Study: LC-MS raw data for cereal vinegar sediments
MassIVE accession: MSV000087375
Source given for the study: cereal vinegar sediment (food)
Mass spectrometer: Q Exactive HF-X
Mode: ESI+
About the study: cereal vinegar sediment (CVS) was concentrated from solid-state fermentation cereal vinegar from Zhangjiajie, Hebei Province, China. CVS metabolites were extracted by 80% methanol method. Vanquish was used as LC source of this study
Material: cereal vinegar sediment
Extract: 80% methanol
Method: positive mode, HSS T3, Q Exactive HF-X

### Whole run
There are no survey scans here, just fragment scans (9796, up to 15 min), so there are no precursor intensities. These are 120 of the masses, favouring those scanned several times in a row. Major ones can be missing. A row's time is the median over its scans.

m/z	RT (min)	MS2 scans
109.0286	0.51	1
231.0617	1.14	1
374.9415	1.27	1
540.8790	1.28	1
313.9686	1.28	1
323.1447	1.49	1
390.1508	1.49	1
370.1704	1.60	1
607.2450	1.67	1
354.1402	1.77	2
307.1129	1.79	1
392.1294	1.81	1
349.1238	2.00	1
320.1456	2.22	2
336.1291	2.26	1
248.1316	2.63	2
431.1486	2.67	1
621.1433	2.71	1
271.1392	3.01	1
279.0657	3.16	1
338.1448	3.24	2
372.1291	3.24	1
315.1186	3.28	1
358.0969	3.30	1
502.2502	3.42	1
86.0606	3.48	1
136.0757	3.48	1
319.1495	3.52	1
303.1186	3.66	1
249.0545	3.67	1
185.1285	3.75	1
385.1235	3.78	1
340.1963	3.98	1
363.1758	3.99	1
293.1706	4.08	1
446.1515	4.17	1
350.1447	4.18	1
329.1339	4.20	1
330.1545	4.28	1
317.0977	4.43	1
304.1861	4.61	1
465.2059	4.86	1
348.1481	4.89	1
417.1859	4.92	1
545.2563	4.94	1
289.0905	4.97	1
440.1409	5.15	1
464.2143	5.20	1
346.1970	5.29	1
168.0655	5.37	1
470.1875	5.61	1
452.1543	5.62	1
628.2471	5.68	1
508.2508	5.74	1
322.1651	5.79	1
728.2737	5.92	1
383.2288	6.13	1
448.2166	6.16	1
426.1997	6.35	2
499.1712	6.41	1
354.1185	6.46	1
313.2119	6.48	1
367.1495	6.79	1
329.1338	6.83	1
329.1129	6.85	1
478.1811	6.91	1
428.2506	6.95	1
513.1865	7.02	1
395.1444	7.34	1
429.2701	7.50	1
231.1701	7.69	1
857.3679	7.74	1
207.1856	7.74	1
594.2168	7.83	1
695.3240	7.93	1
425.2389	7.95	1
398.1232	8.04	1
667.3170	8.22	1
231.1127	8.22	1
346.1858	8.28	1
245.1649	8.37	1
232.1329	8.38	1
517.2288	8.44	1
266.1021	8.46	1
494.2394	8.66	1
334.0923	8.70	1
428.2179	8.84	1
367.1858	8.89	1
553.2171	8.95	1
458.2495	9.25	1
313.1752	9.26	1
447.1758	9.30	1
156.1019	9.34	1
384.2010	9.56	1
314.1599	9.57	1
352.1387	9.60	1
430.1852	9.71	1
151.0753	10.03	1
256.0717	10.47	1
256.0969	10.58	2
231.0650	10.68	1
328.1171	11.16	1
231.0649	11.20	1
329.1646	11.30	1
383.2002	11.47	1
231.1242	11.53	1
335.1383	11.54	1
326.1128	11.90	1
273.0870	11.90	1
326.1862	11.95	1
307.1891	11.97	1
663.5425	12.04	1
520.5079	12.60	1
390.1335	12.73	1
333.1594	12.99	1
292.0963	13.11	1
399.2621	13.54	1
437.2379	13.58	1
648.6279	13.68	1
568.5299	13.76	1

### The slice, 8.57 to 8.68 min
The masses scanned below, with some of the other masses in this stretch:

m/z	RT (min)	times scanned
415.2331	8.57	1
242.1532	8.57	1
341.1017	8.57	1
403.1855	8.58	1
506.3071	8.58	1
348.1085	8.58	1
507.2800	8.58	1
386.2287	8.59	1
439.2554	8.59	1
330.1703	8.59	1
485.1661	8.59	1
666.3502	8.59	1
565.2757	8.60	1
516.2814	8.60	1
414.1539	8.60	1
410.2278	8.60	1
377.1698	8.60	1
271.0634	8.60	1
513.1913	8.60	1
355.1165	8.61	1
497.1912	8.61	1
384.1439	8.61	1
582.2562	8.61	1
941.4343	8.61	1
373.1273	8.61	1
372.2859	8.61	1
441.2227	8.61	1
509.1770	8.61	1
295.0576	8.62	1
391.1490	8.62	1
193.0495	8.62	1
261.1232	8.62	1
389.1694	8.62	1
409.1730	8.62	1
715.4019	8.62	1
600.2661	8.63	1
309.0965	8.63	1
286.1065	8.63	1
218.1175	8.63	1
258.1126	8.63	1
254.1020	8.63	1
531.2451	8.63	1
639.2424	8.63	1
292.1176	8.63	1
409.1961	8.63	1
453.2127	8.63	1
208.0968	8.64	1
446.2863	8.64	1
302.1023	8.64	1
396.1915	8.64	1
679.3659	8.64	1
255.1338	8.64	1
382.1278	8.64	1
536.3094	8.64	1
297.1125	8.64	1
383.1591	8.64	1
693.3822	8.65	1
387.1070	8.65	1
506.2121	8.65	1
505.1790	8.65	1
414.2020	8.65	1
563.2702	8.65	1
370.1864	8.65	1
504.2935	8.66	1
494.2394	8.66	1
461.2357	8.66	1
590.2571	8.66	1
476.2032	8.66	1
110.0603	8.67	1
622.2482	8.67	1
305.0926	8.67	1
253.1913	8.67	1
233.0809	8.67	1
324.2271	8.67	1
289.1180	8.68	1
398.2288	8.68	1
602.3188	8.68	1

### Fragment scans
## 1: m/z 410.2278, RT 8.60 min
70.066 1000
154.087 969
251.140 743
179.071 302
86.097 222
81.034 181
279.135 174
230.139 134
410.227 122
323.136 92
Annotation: Ion C20H32N3O6+, likely [M+H]+ of C20H31N3O6; structure open. (p = 0.92).
Fragment ions: m/z 70.066 C4H8N+; m/z 81.034 C5H5O+; m/z 86.097 C5H12N+; m/z 154.087 C8H12NO2+; m/z 179.071 C10H11O3+; m/z 230.139 C11H20NO4+ (C9H12N2O2 lost); m/z 251.140 C13H19N2O3+ (C7H13NO3 lost); m/z 279.135 C14H19N2O4+ (C6H13NO2 lost); m/z 410.227 precursor

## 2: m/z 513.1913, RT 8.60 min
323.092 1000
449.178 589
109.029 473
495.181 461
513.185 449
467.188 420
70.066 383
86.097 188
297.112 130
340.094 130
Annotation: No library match. Formula: undetermined. Neutral losses: CH2O2 to 467.188, CH2O2 + H2O to 449.178. By mass alone: 109.029 C6H5O2+, 86.097 C5H12N+, 70.066 C4H8N+. Possible markers: 86.097 (leucine or isoleucine immonium), 70.066 (proline immonium).

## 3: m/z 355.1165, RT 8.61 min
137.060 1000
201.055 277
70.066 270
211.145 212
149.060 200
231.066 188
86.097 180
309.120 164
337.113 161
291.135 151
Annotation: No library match. Tentative formulas, best first: C12H23N2O8S+ 0.11. By mass alone: 86.097 C5H12N+, 70.066 C4H8N+. Possible markers: 86.097 (leucine or isoleucine immonium), 70.066 (proline immonium).

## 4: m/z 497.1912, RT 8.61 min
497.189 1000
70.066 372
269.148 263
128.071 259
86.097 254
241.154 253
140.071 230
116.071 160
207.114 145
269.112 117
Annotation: [2M+Na]+ of C12H15NO4; best candidate, uncertain: N-lactoyl-phenylalanine, CC(O)C(=O)NC(Cc1ccccc1)C(=O)O. (p = 0.52). Class: Carboxylic acids and derivatives. This ion alone may not settle the call.
Fragment ions: m/z 70.066 C4H8N+; m/z 86.097 C5H12N+; m/z 116.071 C5H10NO2+; m/z 128.071 C6H10NO2+; m/z 140.071 C7H10NO2+; m/z 207.114 C11H15N2O2+; m/z 241.154 C10H22N2NaO3+; m/z 269.112 C10H18N2NaO5+; m/z 269.148 C11H22N2NaO4+; m/z 497.189 precursor

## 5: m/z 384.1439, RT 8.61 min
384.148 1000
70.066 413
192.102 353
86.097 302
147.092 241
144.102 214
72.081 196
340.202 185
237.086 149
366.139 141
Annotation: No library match. Formula: undetermined. By mass alone: 147.092 C9H11N2+, 144.102 C7H14NO2+, 86.097 C5H12N+, 72.081 C4H10N+, 70.066 C4H8N+. Possible markers: 86.097 (leucine or isoleucine immonium), 70.066 (proline immonium).

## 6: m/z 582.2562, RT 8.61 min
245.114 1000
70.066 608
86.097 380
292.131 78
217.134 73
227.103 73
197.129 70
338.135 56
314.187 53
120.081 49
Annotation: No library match. Formula: undetermined. By mass alone: 86.097 C5H12N+, 70.066 C4H8N+. Possible markers: 86.097 (leucine or isoleucine immonium), 70.066 (proline immonium).

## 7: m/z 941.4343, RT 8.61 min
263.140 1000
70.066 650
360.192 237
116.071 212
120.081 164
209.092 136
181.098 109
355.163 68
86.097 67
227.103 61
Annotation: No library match. Formula: undetermined. By mass alone: 120.081 C8H10N+, 116.071 C5H10NO2+, 86.097 C5H12N+, 70.066 C4H8N+. Possible markers: 120.081 (phenylalanine immonium), 70.066 (proline immonium).

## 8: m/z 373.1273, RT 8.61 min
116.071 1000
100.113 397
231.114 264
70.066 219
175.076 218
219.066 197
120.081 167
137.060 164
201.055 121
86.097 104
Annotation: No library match. Formula: undetermined. By mass alone: 120.081 C8H10N+, 116.071 C5H10NO2+, 100.113 C6H14N+, 86.097 C5H12N+, 70.066 C4H8N+. Possible markers: 120.081 (phenylalanine immonium), 70.066 (proline immonium).

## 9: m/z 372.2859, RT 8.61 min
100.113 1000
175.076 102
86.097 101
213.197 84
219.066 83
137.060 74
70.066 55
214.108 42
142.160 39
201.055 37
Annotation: Ion C19H38N3O4+, likely [M+H]+ of C19H37N3O4; structure open. (p = 0.99).
Fragment ions: m/z 70.066 C4H8N+; m/z 86.097 C5H12N+; m/z 100.113 C6H14N+; m/z 137.060 C8H9O2+; m/z 175.076 C11H11O2+; m/z 213.197 C12H25N2O+ (C7H13NO3 lost); m/z 214.108 C10H16NO4+ (C9H22N2 lost)

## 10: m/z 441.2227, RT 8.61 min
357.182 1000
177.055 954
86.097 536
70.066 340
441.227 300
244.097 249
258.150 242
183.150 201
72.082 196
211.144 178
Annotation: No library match. Tentative formulas, best first: C21H33N2O8+ 0.43. By mass alone: 86.097 C5H12N+, 72.082 C4H10N+, 70.066 C4H8N+. Possible markers: 86.097 (leucine or isoleucine immonium), 70.066 (proline immonium).

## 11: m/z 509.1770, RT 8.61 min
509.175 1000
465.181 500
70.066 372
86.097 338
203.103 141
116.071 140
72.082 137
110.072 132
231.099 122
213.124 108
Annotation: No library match. Formula: undetermined. By mass alone: 116.071 C5H10NO2+, 110.072 C5H8N3+, 86.097 C5H12N+, 72.082 C4H10N+, 70.066 C4H8N+. Possible markers: 110.072 (histidine immonium), 86.097 (leucine or isoleucine immonium), 70.066 (proline immonium).

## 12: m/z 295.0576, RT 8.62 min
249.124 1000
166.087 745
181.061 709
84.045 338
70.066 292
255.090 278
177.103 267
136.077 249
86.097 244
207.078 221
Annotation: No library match. Formula: undetermined. By mass alone: 136.077 C8H10NO+, 86.097 C5H12N+, 84.045 C4H6NO+, 70.066 C4H8N+. Possible markers: 136.077 (tyrosine immonium), 86.097 (leucine or isoleucine immonium), 84.045 (glutamate or glutamine fragment).

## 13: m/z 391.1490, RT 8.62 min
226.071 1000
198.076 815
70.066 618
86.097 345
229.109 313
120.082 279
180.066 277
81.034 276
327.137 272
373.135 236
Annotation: Tentative composition C19H23N2O7+. (p = 0.56).
Fragment ions: m/z 70.066 C4H8N+; m/z 81.034 C5H5O+; m/z 86.097 C5H12N+; m/z 120.082 C8H10N+; m/z 180.066 C9H10NO3+; m/z 226.071 C10H12NO5+ (C9H11NO2 lost); m/z 229.109 C11H17O5+ (C8H6N2O2 lost)

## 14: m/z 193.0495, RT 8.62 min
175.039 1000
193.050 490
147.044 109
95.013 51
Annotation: Ion C10H9O4+, likely [M+H]+ of C10H8O4; structure open. (p = 0.96).
Possible structures for C10H8O4 [M+H]+ (probability): furan-2-yl-[5-(hydroxymethyl)furan-2-yl]methanone, O=C(c1ccco1)c1ccc(CO)o1, p=0.21; Furoin, O=C(c1ccco1)C(O)c1ccco1, p=0.07; not listed, p=0.72
Fragment ions: m/z 95.013 C5H3O2+ (C5H6O2 lost); m/z 147.044 C9H7O2+ (CH2O2 lost); m/z 175.039 C10H7O3+ (H2O lost); m/z 193.050 precursor

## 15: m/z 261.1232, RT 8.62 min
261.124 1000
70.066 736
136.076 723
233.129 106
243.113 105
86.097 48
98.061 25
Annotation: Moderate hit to cyclo(tyrosyl-prolyl), O=C1C(Cc2ccc(O)cc2)N=C(O)C2CCCN12; C14H16N2O3 as [M+H]+. The formula is firmer than the structure.
Fragment ions: m/z 70.066 C4H8N+ (C10H9NO3 lost); m/z 98.061 C5H8NO+ (C9H9NO2 lost); m/z 136.076 C8H10NO+ (C6H7NO2 lost); m/z 233.129 C13H17N2O2+ (CO lost); m/z 261.124 precursor

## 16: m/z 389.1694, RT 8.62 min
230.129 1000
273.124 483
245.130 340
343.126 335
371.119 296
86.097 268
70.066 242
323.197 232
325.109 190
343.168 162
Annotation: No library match. Formula: undetermined. By mass alone: 86.097 C5H12N+, 70.066 C4H8N+. Possible markers: 86.097 (leucine or isoleucine immonium), 70.066 (proline immonium).

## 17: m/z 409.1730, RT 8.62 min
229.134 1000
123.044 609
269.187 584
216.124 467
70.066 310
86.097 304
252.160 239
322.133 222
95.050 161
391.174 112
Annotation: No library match. Formula: undetermined. By mass alone: 123.044 C7H7O2+, 95.050 C6H7O+, 86.097 C5H12N+, 70.066 C4H8N+. Possible markers: 86.097 (leucine or isoleucine immonium), 70.066 (proline immonium).

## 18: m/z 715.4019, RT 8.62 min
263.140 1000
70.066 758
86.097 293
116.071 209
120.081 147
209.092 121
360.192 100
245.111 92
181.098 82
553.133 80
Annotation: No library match. Formula: undetermined. By mass alone: 120.081 C8H10N+, 116.071 C5H10NO2+, 86.097 C5H12N+, 70.066 C4H8N+. Possible markers: 86.097 (leucine or isoleucine immonium), 70.066 (proline immonium).

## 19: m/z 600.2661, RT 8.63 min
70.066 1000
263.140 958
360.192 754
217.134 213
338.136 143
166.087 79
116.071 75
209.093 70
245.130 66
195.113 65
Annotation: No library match. Formula: undetermined. By mass alone: 116.071 C5H10NO2+, 70.066 C4H8N+. Possible markers: 70.066 (proline immonium).

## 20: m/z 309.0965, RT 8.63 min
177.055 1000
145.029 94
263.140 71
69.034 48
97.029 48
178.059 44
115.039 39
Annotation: The ion is C15H17O7+. (p = 0.95).
Fragment ions: m/z 69.034 C4H5O+; m/z 97.029 C5H5O2+; m/z 145.029 C9H5O2+ (C6H12O5 lost); m/z 177.055 C10H9O3+ (C5H8O4 lost)

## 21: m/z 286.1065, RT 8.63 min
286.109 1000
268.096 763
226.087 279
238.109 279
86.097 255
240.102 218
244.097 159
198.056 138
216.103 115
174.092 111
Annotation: Tentative composition C16H16NO4+. A better scan would help confirm this. (p = 0.81).
Fragment ions: m/z 174.092 C11H12NO+ (C5H4O3 lost); m/z 198.056 C12H8NO2+ (C4H8O2 lost); m/z 216.103 C13H14NO2+ (C3H2O2 lost); m/z 226.087 C14H12NO2+ (C2H4O2 lost); m/z 240.102 C15H14NO2+ (CH2O2 lost); m/z 244.097 C14H14NO3+ (C2H2O lost); m/z 286.109 precursor

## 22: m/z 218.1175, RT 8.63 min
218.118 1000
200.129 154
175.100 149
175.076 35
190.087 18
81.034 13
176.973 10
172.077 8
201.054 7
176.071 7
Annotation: The ion is C13H16NO2+. (p = 0.99).
Fragment ions: m/z 81.034 C5H5O+ (C8H11NO lost); m/z 172.077 C11H10NO+ (C2H6O lost); m/z 175.076 C11H11O2+ (C2H5N lost); m/z 175.100 C11H13NO+•; m/z 176.071 C10H10NO2+ (C3H6 lost); m/z 190.087 C11H12NO2+ (C2H4 lost); m/z 218.118 precursor

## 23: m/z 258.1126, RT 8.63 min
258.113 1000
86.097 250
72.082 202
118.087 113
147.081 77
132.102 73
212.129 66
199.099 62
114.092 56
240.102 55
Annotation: Tentative composition C15H16NO3+. (p = 0.71).
Fragment ions: m/z 72.082 C4H10N+ (C11H6O3 lost); m/z 147.081 C10H11O+ (C5H5NO2 lost); m/z 199.099 C13H13NO+•; m/z 240.102 C15H14NO2+ (H2O lost); m/z 258.113 precursor

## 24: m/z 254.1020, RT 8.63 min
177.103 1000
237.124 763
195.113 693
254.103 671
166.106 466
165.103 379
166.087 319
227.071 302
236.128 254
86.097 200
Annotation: Tentative composition C12H16NO5+. A better scan would help confirm this. Some main peaks are unassigned, so the spectrum may be mixed.

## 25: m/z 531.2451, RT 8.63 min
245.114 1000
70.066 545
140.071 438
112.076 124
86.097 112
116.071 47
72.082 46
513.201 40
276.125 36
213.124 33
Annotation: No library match. Tentative formulas, best first: C26H35N4O8+ 0.09. By mass alone: 140.071 C7H10NO2+, 112.076 C6H10NO+, 86.097 C5H12N+, 70.066 C4H8N+. Possible markers: 70.066 (proline immonium).

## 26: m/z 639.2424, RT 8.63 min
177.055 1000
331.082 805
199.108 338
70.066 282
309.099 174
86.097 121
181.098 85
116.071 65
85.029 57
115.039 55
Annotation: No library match. Formula: undetermined. By mass alone: 116.071 C5H10NO2+, 115.039 C5H7O3+, 86.097 C5H12N+, 85.029 C4H5O2+, 70.066 C4H8N+. Possible markers: 70.066 (proline immonium).

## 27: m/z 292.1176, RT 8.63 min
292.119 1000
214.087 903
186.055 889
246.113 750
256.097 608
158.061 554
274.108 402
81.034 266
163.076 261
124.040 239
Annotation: Ion C15H18NO5+, likely [M+H]+ of C15H17NO5; structure open. (p = 0.83).
Fragment ions: m/z 81.034 C5H5O+; m/z 124.040 C6H6NO2+ (C9H12O3 lost); m/z 158.061 C10H8NO+ (C5H10O4 lost); m/z 163.076 C10H11O2+ (C5H7NO3 lost); m/z 186.055 C11H8NO2+ (C4H10O3 lost); m/z 214.087 C13H12NO2+ (C2H6O3 lost); m/z 246.113 C14H16NO3+ (CH2O2 lost); m/z 256.097 C15H14NO3+ (2 H2O lost); m/z 274.108 C15H16NO4+ (H2O lost); m/z 292.119 precursor

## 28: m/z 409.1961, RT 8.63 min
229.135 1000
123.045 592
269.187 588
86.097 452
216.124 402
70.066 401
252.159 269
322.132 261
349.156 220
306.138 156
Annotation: Tentative composition C20H29N2O7+. This ion alone may not settle the call. (p = 0.73).
Fragment ions: m/z 70.066 C4H8N+; m/z 86.097 C5H12N+; m/z 123.045 C7H7O2+; m/z 216.124 C10H18NO4+ (C10H11NO3 lost); m/z 229.135 C14H17N2O+ (C6H12O6 lost); m/z 269.187 C14H25N2O3+ (C6H4O4 lost); m/z 306.138 C19H18N2O2+•; m/z 322.132 C19H18N2O3+•

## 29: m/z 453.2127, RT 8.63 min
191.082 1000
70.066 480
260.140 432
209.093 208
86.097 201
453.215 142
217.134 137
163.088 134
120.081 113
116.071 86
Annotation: Ion C24H29N4O5+, likely [M+H]+ of C24H28N4O5; structure open. (p = 0.81).
Fragment ions: m/z 70.066 C4H8N+; m/z 86.097 C5H12N+; m/z 116.071 C5H10NO2+; m/z 120.081 C8H10N+; m/z 163.088 C9H11N2O+; m/z 191.082 C10H11N2O2+; m/z 209.093 C10H13N2O3+; m/z 217.134 C13H17N2O+; m/z 260.140 C14H18N3O2+ (C10H11NO3 lost); m/z 453.215 precursor

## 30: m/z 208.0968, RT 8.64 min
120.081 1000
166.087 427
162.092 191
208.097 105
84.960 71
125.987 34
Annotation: Putatively N-acetylphenylalanine (C11H13NO3, [M+H]+): CC(=O)NC(Cc1ccccc1)C(=O)O.
Fragment ions: m/z 120.081 C8H10N+ phenylalanine immonium; m/z 162.092 C10H12NO+ (CH2O2 lost); m/z 166.087 C9H12NO2+ (C2H2O lost); m/z 208.097 precursor

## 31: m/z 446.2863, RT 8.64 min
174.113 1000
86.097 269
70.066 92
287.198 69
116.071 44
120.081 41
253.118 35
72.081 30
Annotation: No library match. Tentative formulas, best first: C21H40N3O7+ 0.19. By mass alone: 174.113 C8H16NO3+, 86.097 C5H12N+, 70.066 C4H8N+. Possible markers: 86.097 (leucine or isoleucine immonium).

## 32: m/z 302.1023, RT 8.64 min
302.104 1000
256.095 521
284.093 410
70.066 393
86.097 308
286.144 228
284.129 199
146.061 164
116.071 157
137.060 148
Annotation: Ion C16H16NO5+, likely [M+H]+ of C16H15NO5; structure open. (p = 0.90).
Fragment ions: m/z 70.066 C4H8N+; m/z 116.071 C5H10NO2+ (C11H6O3 lost); m/z 137.060 C8H9O2+ (C8H7NO3 lost); m/z 146.061 C9H8NO+ (C7H8O4 lost); m/z 284.093 C16H14NO4+ (H2O lost); m/z 302.104 precursor

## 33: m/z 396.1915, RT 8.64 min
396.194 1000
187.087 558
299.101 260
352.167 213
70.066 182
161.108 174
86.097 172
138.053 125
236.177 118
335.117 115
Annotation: The ion is C22H26N3O4+. This ion alone may not settle the call. (p = 0.95).
Fragment ions: m/z 70.066 C4H8N+; m/z 86.097 C5H12N+; m/z 161.108 C10H13N2+; m/z 187.087 C11H11N2O+; m/z 335.117 C20H17NO4+•; m/z 352.167 C20H22N3O3+ (C2H4O lost); m/z 396.194 precursor

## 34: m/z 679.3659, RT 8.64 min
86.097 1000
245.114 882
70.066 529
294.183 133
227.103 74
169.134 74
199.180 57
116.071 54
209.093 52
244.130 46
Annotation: The ion is C32H51N6O10+. (p = 0.96). Class: Polypeptides.
Fragment ions: m/z 70.066 C4H8N+; m/z 86.097 C5H12N+; m/z 116.071 C5H10NO2+; m/z 169.134 C9H17N2O+; m/z 209.093 C10H13N2O3+; m/z 227.103 C10H15N2O4+; m/z 244.130 C10H18N3O4+; m/z 245.114 C10H17N2O5+; m/z 294.183 C15H24N3O3+

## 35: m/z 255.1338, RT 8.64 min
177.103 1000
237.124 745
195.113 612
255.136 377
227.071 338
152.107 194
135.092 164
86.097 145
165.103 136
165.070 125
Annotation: The ion is C12H19N2O4+. (p = 1.00).
Fragment ions: m/z 86.097 C5H12N+ (C7H7NO4 lost); m/z 135.092 C8H11N2+ (C4H8O4 lost); m/z 152.107 C9H14NO+ (C3H5NO3 lost); m/z 165.103 C9H13N2O+ (C3H6O3 lost); m/z 177.103 C10H13N2O+ (C2H6O3 lost); m/z 195.113 C10H15N2O2+ (C2H4O2 lost); m/z 237.124 C12H17N2O3+ (H2O lost); m/z 255.136 precursor

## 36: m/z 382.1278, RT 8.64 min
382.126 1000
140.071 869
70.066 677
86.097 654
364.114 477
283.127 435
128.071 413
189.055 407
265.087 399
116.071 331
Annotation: Tentative composition C21H20NO6+. This ion alone may not settle the call. (p = 0.88).
Fragment ions: m/z 70.066 C4H8N+; m/z 86.097 C5H12N+; m/z 116.071 C5H10NO2+; m/z 128.071 C6H10NO2+; m/z 140.071 C7H10NO2+; m/z 189.055 C11H9O3+ (C10H11NO3 lost); m/z 265.087 C17H13O3+ (C4H7NO3 lost); m/z 382.126 precursor

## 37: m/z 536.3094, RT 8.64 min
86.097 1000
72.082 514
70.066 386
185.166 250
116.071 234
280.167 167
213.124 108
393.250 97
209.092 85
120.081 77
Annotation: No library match. Formula: undetermined. By mass alone: 120.081 C8H10N+, 116.071 C5H10NO2+, 86.097 C5H12N+, 72.082 C4H10N+, 70.066 C4H8N+. Possible markers: 86.097 (leucine or isoleucine immonium), 70.066 (proline immonium).

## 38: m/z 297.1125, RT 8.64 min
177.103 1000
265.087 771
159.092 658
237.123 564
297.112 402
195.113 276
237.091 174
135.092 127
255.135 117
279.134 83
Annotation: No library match. Formula: undetermined. Neutral losses: CH4O to 265.087, C2H4O2 to 237.091. By mass alone: 159.092 C10H11N2+, 135.092 C8H11N2+. Possible markers: 159.092 (tryptophan immonium).

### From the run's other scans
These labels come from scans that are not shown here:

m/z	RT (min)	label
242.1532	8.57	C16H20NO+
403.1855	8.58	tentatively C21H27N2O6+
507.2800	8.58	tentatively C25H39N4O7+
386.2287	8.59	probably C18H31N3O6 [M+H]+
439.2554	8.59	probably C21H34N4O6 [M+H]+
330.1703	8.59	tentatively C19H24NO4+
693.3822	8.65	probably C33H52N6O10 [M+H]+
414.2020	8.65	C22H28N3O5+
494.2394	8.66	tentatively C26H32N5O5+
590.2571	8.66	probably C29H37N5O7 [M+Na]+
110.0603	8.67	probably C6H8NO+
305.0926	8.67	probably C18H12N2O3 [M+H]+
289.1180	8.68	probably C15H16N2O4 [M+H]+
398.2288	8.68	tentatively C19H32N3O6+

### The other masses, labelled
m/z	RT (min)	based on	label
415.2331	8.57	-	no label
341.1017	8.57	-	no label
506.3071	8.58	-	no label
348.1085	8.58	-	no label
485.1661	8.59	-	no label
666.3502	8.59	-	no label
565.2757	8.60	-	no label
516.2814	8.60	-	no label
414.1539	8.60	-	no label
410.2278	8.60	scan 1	probably C20H31N3O6 [M+H]+
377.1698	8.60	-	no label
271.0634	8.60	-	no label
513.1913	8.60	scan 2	no label
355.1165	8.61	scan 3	no label
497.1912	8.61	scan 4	tentatively N-lactoyl-phenylalanine, C12H15NO4 [2M+Na]+
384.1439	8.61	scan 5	no label
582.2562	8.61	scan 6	no label
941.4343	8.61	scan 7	no label
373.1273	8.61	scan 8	no label
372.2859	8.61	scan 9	probably C19H37N3O4 [M+H]+
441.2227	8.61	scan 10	no label
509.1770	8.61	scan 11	no label
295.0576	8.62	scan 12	no label
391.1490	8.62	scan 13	tentatively C19H23N2O7+
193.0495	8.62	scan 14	probably C10H8O4 [M+H]+
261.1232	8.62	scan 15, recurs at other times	tentatively cyclo(tyrosyl-prolyl) or an isomer, C14H16N2O3 [M+H]+ (perhaps background, or a peak's tail)
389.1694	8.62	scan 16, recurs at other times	no label (perhaps background, or a peak's tail)
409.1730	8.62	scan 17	no label
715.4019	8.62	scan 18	no label
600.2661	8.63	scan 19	no label
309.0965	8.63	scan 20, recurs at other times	C15H17O7+ (perhaps background, or a peak's tail)
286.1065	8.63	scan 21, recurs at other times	tentatively C16H16NO4+ (perhaps background, or a peak's tail)
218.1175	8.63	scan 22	C13H16NO2+
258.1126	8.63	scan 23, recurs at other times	tentatively C15H16NO3+ (perhaps background, or a peak's tail)
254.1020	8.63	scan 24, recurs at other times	tentatively C12H16NO5+ (the spectrum may be mixed) (perhaps background, or a peak's tail)
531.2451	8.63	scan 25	no label
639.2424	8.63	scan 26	no label
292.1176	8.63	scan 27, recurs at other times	probably C15H17NO5 [M+H]+ (perhaps background, or a peak's tail)
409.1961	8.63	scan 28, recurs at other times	tentatively C20H29N2O7+ (perhaps background, or a peak's tail)
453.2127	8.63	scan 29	probably C24H28N4O5 [M+H]+
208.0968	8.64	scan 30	putatively N-acetylphenylalanine, C11H13NO3 [M+H]+
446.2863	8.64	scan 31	no label
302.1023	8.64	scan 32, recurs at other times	probably C16H15NO5 [M+H]+ (perhaps background, or a peak's tail)
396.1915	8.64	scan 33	probably C22H26N3O4+
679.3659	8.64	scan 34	C32H51N6O10+
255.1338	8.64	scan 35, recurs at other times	C12H19N2O4+ (perhaps background, or a peak's tail)
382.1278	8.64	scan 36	tentatively C21H20NO6+
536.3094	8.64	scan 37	no label
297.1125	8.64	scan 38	no label
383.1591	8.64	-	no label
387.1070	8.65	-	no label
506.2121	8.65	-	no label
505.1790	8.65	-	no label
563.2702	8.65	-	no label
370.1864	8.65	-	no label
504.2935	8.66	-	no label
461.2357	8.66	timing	probably [M+Na]+ of the molecule that gives 439.2554 (C21H34N4O6)
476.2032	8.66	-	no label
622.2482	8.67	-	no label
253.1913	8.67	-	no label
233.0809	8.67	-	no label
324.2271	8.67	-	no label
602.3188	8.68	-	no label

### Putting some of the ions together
- At 8.59 min, 2 masses probably come from one molecule, C21H34N4O6: 439.2554 [M+H]+ and 461.2357 [M+Na]+.